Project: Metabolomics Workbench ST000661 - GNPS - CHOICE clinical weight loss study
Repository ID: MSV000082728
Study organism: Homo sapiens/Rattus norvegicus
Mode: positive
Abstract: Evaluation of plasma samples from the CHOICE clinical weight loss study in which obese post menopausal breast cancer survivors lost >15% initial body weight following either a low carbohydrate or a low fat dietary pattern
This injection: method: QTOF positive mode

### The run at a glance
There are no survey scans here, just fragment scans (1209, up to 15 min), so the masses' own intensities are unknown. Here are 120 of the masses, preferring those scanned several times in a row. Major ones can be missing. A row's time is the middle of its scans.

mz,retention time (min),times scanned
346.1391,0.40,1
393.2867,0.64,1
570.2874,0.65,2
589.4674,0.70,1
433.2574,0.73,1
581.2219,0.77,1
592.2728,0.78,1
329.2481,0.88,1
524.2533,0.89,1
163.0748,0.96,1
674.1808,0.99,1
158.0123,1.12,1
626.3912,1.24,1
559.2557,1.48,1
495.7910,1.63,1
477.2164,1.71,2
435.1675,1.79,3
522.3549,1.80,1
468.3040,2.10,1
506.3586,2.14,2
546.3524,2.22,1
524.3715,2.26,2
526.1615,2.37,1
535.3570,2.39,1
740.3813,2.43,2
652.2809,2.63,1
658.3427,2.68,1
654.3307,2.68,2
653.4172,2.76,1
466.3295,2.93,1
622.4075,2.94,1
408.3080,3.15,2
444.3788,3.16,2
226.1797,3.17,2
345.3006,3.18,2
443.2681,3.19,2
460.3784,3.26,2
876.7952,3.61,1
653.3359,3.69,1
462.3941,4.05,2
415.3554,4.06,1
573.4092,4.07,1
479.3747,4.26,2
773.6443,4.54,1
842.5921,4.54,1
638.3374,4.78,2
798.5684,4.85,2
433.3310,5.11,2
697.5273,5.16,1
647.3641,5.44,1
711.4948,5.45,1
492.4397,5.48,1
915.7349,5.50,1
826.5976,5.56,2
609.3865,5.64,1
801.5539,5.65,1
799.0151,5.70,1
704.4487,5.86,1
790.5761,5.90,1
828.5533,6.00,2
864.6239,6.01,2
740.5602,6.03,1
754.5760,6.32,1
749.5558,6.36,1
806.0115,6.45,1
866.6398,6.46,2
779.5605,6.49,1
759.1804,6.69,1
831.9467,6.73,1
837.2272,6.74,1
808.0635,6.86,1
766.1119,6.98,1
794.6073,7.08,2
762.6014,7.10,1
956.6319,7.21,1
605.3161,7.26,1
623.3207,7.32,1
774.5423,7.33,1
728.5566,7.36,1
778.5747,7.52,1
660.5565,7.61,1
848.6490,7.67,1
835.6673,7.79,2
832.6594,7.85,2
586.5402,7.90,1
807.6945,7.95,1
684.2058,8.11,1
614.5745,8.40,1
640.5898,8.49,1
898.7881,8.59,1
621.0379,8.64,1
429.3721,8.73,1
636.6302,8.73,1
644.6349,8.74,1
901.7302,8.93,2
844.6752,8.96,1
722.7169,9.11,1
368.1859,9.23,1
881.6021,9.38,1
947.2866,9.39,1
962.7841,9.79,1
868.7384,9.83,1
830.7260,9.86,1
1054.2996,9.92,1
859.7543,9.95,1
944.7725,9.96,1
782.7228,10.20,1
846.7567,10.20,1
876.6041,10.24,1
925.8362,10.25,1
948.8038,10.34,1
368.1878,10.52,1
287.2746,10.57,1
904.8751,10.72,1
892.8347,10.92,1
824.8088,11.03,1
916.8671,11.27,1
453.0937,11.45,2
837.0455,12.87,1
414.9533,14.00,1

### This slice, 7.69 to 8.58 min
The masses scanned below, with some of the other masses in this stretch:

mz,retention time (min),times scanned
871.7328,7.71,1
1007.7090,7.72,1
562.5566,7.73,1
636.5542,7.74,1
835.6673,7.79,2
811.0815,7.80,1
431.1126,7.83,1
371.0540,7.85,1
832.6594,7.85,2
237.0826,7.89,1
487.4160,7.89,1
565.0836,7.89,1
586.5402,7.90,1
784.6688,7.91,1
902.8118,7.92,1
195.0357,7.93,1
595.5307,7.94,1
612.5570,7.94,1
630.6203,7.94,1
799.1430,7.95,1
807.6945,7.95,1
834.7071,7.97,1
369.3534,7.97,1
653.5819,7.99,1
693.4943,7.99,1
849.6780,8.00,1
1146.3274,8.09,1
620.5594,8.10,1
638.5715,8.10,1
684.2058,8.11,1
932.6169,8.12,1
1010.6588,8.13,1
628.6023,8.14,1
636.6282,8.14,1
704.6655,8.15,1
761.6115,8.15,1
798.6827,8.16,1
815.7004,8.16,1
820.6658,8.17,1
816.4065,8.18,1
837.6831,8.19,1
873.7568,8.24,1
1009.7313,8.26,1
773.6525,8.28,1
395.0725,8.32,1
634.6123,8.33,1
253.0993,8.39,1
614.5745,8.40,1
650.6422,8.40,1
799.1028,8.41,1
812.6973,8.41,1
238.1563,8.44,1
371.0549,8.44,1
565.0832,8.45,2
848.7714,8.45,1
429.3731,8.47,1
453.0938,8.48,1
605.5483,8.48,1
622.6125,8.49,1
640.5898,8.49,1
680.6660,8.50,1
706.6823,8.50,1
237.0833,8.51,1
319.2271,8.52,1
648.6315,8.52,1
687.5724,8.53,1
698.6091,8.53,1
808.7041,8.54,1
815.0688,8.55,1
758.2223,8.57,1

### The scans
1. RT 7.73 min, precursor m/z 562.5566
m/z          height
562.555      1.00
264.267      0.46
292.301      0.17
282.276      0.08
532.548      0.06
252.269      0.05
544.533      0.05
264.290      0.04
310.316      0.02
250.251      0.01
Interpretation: Cer 37:1;O2, C37H73NO3, [M+H-H2O]+; ceramide by its class-specific fragments.
Assigned peaks:
252.269 C17H34N+
292.301 C20H38N+
532.548 C36H70NO+
562.555 C37H72NO2+ (precursor)

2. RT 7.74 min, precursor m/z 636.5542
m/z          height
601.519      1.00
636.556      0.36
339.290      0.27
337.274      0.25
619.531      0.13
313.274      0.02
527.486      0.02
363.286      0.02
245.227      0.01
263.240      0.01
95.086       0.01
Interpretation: Fragments are those of a diacylglycerol. Mass fits DG 18:1_18:2, C39H70O5, as [M+NH4]+.
Assigned peaks:
337.274 C21H37O3+
339.290 C21H39O3+
601.519 C39H69O4+
619.531 C39H71O5+
636.556 C39H74NO5+ (precursor)

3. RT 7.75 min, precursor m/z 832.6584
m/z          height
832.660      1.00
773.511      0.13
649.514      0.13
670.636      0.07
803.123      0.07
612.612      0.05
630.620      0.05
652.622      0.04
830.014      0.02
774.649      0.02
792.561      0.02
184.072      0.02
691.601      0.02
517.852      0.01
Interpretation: Best ion formula, uncertain: C48H91NNaO8+. This ion alone may not settle the call.

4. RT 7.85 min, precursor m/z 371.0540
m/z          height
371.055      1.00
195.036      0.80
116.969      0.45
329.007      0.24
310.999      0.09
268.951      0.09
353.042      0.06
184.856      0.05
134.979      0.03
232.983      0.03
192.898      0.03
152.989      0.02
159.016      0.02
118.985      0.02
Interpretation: Likely metal adduct ion. (p = 0.78)

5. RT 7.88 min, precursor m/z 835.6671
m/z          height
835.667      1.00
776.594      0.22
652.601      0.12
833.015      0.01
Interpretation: Lipid SM 42:2;O2 (C47H93N2O6P, [M+Na]+); chains and positions are not fixed. (p = 0.99).
Assigned peaks:
776.594 C44H84NNaO6P+
835.667 C47H93N2NaO6P+ (precursor)

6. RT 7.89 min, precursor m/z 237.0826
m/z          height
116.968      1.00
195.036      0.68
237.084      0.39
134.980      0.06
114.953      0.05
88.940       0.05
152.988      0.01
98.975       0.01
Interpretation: Likely inorganic or metal-containing ion. (p = 0.93)

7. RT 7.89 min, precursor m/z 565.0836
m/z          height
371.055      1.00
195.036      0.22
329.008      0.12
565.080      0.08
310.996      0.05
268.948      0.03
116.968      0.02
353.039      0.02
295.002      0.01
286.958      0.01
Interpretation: Candidate ion formulas, none certain: C16H27N2O16P2+, score 0.10. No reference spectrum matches.

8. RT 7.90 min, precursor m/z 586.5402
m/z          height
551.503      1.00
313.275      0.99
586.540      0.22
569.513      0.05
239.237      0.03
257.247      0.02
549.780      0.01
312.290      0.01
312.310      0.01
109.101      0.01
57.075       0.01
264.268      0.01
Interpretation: The fragments point to diacylglycerol: DG 16:0_16:0, C35H68O5, [M+NH4]+.
Assigned peaks:
313.275 C19H37O3+
551.503 C35H67O4+
569.513 C35H69O5+
586.540 C35H72NO5+ (precursor)

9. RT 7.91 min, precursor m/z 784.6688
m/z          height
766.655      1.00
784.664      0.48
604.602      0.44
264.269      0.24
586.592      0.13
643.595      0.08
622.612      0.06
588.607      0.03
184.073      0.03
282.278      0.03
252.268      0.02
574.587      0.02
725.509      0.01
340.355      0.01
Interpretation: C46H90NO8+; most likely C46H89NO8 as [M+H]+. No structure assigned. (p = 1.00).
Assigned peaks:
264.269 C18H34N+
586.592 C40H76NO+
604.602 C40H78NO2+
622.612 C40H80NO3+
766.655 C46H88NO7+
784.664 C46H90NO8+ (precursor)

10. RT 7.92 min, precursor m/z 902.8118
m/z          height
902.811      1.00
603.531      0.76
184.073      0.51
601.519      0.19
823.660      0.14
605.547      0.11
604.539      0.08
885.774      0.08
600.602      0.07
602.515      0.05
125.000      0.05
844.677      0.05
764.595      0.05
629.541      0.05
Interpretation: Formula: undetermined. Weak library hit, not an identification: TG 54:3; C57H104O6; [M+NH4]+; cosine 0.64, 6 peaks.

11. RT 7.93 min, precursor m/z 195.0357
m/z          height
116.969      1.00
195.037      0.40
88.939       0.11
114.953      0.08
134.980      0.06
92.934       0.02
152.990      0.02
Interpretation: Likely inorganic or metal-containing ion. (p = 0.80)

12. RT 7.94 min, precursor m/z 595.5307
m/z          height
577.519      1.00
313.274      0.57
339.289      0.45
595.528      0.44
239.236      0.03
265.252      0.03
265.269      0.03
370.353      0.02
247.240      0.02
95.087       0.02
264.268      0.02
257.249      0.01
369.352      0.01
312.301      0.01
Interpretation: Best ion formula, uncertain: C37H71O5+.
Assigned peaks:
313.274 C19H37O3+
339.289 C21H39O3+
577.519 C37H69O4+
595.528 C37H71O5+ (precursor)

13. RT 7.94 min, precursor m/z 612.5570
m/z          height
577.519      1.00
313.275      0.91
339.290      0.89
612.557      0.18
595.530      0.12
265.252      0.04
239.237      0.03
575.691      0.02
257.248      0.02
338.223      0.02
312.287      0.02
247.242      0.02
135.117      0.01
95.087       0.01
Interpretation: DG 16:0_18:1, C37H70O5, [M+NH4]+; diacylglycerol by its class-specific fragments.
Assigned peaks:
313.275 C19H37O3+
339.290 C21H39O3+
577.519 C37H69O4+
595.530 C37H71O5+
612.557 C37H74NO5+ (precursor)

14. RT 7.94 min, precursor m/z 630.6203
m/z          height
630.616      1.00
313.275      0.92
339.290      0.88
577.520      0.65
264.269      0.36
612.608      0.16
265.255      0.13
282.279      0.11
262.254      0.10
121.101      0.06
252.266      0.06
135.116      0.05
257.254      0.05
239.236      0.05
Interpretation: [M+H-H2O]+ of Cer 18:1;O2/24:1, C42H81NO3 (rule-based lipid annotation).
Assigned peaks:
121.101 C9H13+
239.236 C16H31O+
262.254 C18H32N+
264.269 C18H34N+
282.279 C18H36NO+
313.275 C22H35N+•
612.608 C42H78NO+
630.616 C42H80NO2+ (precursor)

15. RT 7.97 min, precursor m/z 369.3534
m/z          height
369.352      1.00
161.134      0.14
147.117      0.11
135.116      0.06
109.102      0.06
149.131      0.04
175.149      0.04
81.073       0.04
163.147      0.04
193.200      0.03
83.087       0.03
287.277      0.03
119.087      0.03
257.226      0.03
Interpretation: Composition C27H45+; not identified further. A better scan would help confirm this.

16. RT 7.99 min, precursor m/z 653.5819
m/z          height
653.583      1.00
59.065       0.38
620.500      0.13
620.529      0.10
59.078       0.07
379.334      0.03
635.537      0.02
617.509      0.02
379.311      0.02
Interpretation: Best ion formula, uncertain: C39H77N2O5+. A better scan would help confirm this.

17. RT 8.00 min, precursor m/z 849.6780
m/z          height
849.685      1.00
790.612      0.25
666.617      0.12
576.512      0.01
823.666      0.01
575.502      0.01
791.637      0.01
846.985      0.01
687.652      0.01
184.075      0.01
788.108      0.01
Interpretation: Lipid SM 43:2;O2 (C48H95N2O6P, [M+Na]+); chains and positions are not fixed. (p = 0.98).
Assigned peaks:
576.512 C33H71NO4P+
790.612 C45H86NNaO6P+
849.685 C48H95N2NaO6P+ (precursor)

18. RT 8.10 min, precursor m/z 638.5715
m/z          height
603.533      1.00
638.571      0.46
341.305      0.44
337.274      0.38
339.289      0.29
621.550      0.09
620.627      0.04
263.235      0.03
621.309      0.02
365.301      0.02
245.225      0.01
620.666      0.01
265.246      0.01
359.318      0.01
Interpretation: Lipid: DG 36:2 (C39H72O5, [M+NH4]+).
Assigned peaks:
337.274 C21H37O3+
339.289 C21H39O3+
341.305 C21H41O3+
603.533 C39H71O4+
621.550 C39H73O5+
638.571 C39H76NO5+ (precursor)

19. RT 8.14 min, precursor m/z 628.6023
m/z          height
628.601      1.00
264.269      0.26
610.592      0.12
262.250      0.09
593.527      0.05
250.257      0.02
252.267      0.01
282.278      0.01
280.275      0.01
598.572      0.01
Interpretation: The fragments point to ceramide: Cer 18:1;O2/24:2, C42H79NO3, [M+H-H2O]+.
Assigned peaks:
264.269 C18H34N+
282.278 C18H36NO+
610.592 C42H76NO+
628.601 C42H78NO2+ (precursor)

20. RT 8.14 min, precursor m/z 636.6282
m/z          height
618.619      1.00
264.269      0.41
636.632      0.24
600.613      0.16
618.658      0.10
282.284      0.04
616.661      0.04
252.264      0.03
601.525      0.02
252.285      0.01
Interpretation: C41H82NO3+; most likely C41H81NO3 as [M+H]+. No structure assigned. (p = 0.99).
Assigned peaks:
264.269 C18H34N+
618.619 C41H80NO2+
636.632 C41H82NO3+ (precursor)

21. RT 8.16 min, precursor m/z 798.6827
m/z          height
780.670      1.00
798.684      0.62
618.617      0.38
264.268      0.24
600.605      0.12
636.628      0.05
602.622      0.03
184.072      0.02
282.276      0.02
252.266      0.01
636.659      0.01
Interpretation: C47H92NO8+; most likely C47H91NO8 as [M+H]+. No structure assigned. (p = 1.00). Class: Sphingolipids.
Assigned peaks:
264.268 C18H34N+
600.605 C41H78NO+
618.617 C41H80NO2+
636.628 C41H82NO3+
780.670 C47H90NO7+
798.684 C47H92NO8+ (precursor)

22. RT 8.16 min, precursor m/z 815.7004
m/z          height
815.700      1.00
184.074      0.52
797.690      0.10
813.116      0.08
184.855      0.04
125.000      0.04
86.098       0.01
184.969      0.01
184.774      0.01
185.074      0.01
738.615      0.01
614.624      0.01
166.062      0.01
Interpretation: [M+H]+ of SM 42:1;O2, C47H95N2O6P (rule-based lipid annotation).
Assigned peaks:
125.000 C2H6O4P+
184.074 C5H15NO4P+
797.690 C47H94N2O5P+
815.700 C47H96N2O6P+ (precursor)

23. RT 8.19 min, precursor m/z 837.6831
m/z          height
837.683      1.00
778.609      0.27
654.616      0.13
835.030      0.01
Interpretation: Comes out with scan 22, and together they fit one molecule, C47H95N2O6P, as [M+H]+ there and [M+Na]+ here. So this ion is probably C47H95N2NaO6P+.
Assigned peaks:
778.609 C44H86NNaO6P+
837.683 C47H95N2NaO6P+ (precursor)

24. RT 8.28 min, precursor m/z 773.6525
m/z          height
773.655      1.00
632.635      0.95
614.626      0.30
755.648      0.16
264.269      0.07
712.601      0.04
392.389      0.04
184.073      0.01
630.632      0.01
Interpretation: A weak lead: PE-Cer 42:1;O2, C44H89N2O6P, [M+H]+. (p = 0.70).
Assigned peaks:
264.269 C18H34N+
392.389 C26H50NO+
614.626 C42H80NO+
632.635 C42H82NO2+
712.601 C42H83NO5P+
773.655 C44H90N2O6P+ (precursor)

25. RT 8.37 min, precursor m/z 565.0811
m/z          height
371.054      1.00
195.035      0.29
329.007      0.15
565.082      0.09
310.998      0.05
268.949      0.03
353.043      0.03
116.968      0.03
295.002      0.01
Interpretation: Candidate ion formulas, none certain: C27H22N2O8PS+, score 0.09. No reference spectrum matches.

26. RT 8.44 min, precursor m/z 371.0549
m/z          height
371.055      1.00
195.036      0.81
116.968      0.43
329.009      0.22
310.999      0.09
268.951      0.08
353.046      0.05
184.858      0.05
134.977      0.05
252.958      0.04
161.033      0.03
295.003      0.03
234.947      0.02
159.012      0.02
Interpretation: Likely metal adduct ion. (p = 0.78)

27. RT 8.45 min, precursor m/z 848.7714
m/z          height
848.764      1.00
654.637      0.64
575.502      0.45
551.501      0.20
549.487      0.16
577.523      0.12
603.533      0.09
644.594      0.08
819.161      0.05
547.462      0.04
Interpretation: Composition C53H102NO6+; not identified further. (p = 0.98). Class: Glycerolipids.
Assigned peaks:
549.487 C35H65O4+
551.501 C35H67O4+
575.502 C37H67O4+
577.523 C37H69O4+
603.533 C39H71O4+
654.637 C41H84NO4+
848.764 C53H102NO6+ (precursor)

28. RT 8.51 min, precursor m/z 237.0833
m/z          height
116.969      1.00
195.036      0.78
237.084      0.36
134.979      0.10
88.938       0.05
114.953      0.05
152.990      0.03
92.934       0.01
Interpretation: Likely inorganic or metal-containing ion. (p = 0.93)

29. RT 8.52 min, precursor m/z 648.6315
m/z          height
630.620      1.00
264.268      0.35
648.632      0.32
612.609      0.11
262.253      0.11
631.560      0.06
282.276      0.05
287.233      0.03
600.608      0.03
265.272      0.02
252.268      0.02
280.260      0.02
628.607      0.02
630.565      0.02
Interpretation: C42H82NO3+; most likely C42H81NO3 as [M+H]+. No structure assigned. (p = 0.96). Class: Sphingolipids.
Assigned peaks:
262.253 C18H32N+
264.268 C18H34N+
612.609 C42H78NO+
630.620 C42H80NO2+
648.632 C42H82NO3+ (precursor)

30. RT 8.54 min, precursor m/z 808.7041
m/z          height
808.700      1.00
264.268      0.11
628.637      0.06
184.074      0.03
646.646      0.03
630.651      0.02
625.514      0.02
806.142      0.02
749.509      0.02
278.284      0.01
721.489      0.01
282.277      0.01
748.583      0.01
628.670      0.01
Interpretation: C49H94NO7+; most likely C49H95NO8 as [M+H-H2O]+. No structure assigned. (p = 0.89).
Assigned peaks:
264.268 C18H34N+
278.284 C19H36N+
628.637 C43H82NO+
646.646 C47H82+•
808.700 C49H94NO7+ (precursor)

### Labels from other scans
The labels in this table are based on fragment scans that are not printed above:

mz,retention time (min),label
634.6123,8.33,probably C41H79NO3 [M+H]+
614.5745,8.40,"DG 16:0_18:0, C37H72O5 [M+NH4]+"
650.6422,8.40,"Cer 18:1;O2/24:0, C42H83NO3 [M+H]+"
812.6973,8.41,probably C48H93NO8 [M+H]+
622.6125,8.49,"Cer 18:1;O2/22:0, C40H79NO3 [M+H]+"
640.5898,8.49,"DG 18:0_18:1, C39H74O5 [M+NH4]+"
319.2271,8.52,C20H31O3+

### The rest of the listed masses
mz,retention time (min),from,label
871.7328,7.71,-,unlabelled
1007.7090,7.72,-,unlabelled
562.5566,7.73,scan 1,"Cer 37:1;O2, C37H73NO3 [M+H-H2O]+"
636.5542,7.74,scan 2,"DG 18:1_18:2, C39H70O5 [M+NH4]+"
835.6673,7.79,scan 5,"SM 42:2;O2, C47H93N2O6P [M+Na]+"
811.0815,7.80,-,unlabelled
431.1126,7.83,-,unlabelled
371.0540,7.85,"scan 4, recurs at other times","probably a metal adduct ion (perhaps background, or a peak's tail)"
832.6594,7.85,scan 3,tentatively C48H91NNaO8+
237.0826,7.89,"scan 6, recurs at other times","probably an inorganic or metal-containing ion (perhaps background, or a peak's tail)"
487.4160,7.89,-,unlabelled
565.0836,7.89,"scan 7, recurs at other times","unlabelled (perhaps background, or a peak's tail)"
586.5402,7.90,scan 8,"DG 16:0_16:0, C35H68O5 [M+NH4]+"
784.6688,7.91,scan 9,probably C46H89NO8 [M+H]+
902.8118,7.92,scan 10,unlabelled
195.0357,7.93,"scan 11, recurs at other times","probably an inorganic or metal-containing ion (perhaps background, or a peak's tail)"
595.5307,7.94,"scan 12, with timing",probably [M+H]+ of the molecule that gives 612.5570 (DG 16:0_18:1)
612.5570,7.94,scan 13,"DG 16:0_18:1, C37H70O5 [M+NH4]+"
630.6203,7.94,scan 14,"Cer 18:1;O2/24:1, C42H81NO3 [M+H-H2O]+"
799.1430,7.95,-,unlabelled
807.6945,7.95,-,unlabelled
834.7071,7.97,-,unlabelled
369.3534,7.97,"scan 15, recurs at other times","probably C27H45+ (perhaps background, or a peak's tail)"
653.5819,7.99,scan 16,tentatively C39H77N2O5+
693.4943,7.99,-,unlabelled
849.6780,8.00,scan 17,"SM 43:2;O2, C48H95N2O6P [M+Na]+"
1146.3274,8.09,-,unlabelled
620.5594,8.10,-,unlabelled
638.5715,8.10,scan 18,"DG 36:2, C39H72O5 [M+NH4]+"
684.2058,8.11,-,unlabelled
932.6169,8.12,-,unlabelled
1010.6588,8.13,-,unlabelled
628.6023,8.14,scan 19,"Cer 18:1;O2/24:2, C42H79NO3 [M+H-H2O]+"
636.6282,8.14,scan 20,probably C41H81NO3 [M+H]+
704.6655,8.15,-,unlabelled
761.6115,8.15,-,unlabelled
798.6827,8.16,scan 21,probably C47H91NO8 [M+H]+
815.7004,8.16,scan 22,"SM 42:1;O2, C47H95N2O6P [M+H]+"
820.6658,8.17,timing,probably [M+Na]+ of the molecule that gives 798.6827 (C47H91NO8)
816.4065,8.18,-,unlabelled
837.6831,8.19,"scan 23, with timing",probably [M+Na]+ of the molecule that gives 815.7004 (SM 42:1;O2)
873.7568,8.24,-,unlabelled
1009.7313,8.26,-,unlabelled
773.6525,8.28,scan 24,"tentatively PE-Cer 42:1;O2, C44H89N2O6P [M+H]+"
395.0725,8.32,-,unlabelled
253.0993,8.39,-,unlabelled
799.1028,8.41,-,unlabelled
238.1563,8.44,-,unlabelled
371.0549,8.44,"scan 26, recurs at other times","probably a metal adduct ion (perhaps background, or a peak's tail)"
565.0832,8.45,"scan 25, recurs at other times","unlabelled (perhaps background, or a peak's tail)"
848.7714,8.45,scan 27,C53H102NO6+
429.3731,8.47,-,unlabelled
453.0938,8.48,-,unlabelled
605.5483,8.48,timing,probably [M+H-H2O]+ of the molecule that gives 640.5898 (DG 18:0_18:1)
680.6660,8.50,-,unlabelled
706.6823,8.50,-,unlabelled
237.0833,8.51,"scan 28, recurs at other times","probably an inorganic or metal-containing ion (perhaps background, or a peak's tail)"
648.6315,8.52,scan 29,probably C42H81NO3 [M+H]+
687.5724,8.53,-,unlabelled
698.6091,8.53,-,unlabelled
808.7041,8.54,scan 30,probably C49H95NO8 [M+H-H2O]+
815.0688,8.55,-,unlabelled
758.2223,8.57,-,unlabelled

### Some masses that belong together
- At 7.94 min, 2 masses probably come from one molecule, DG 16:0_18:1 (C37H70O5): 612.5570 [M+NH4]+ and 595.5307 [M+H]+.
- At 8.16 min, 2 masses probably come from one molecule, C47H91NO8: 798.6827 [M+H]+ and 820.6658 [M+Na]+.
- At 8.16 min, 2 masses probably come from one molecule, SM 42:1;O2 (C47H95N2O6P): 815.7004 [M+H]+ and 837.6831 [M+Na]+.
- At 8.49 min, 2 masses probably come from one molecule, DG 18:0_18:1 (C39H74O5): 640.5898 [M+NH4]+ and 605.5483 [M+H-H2O]+.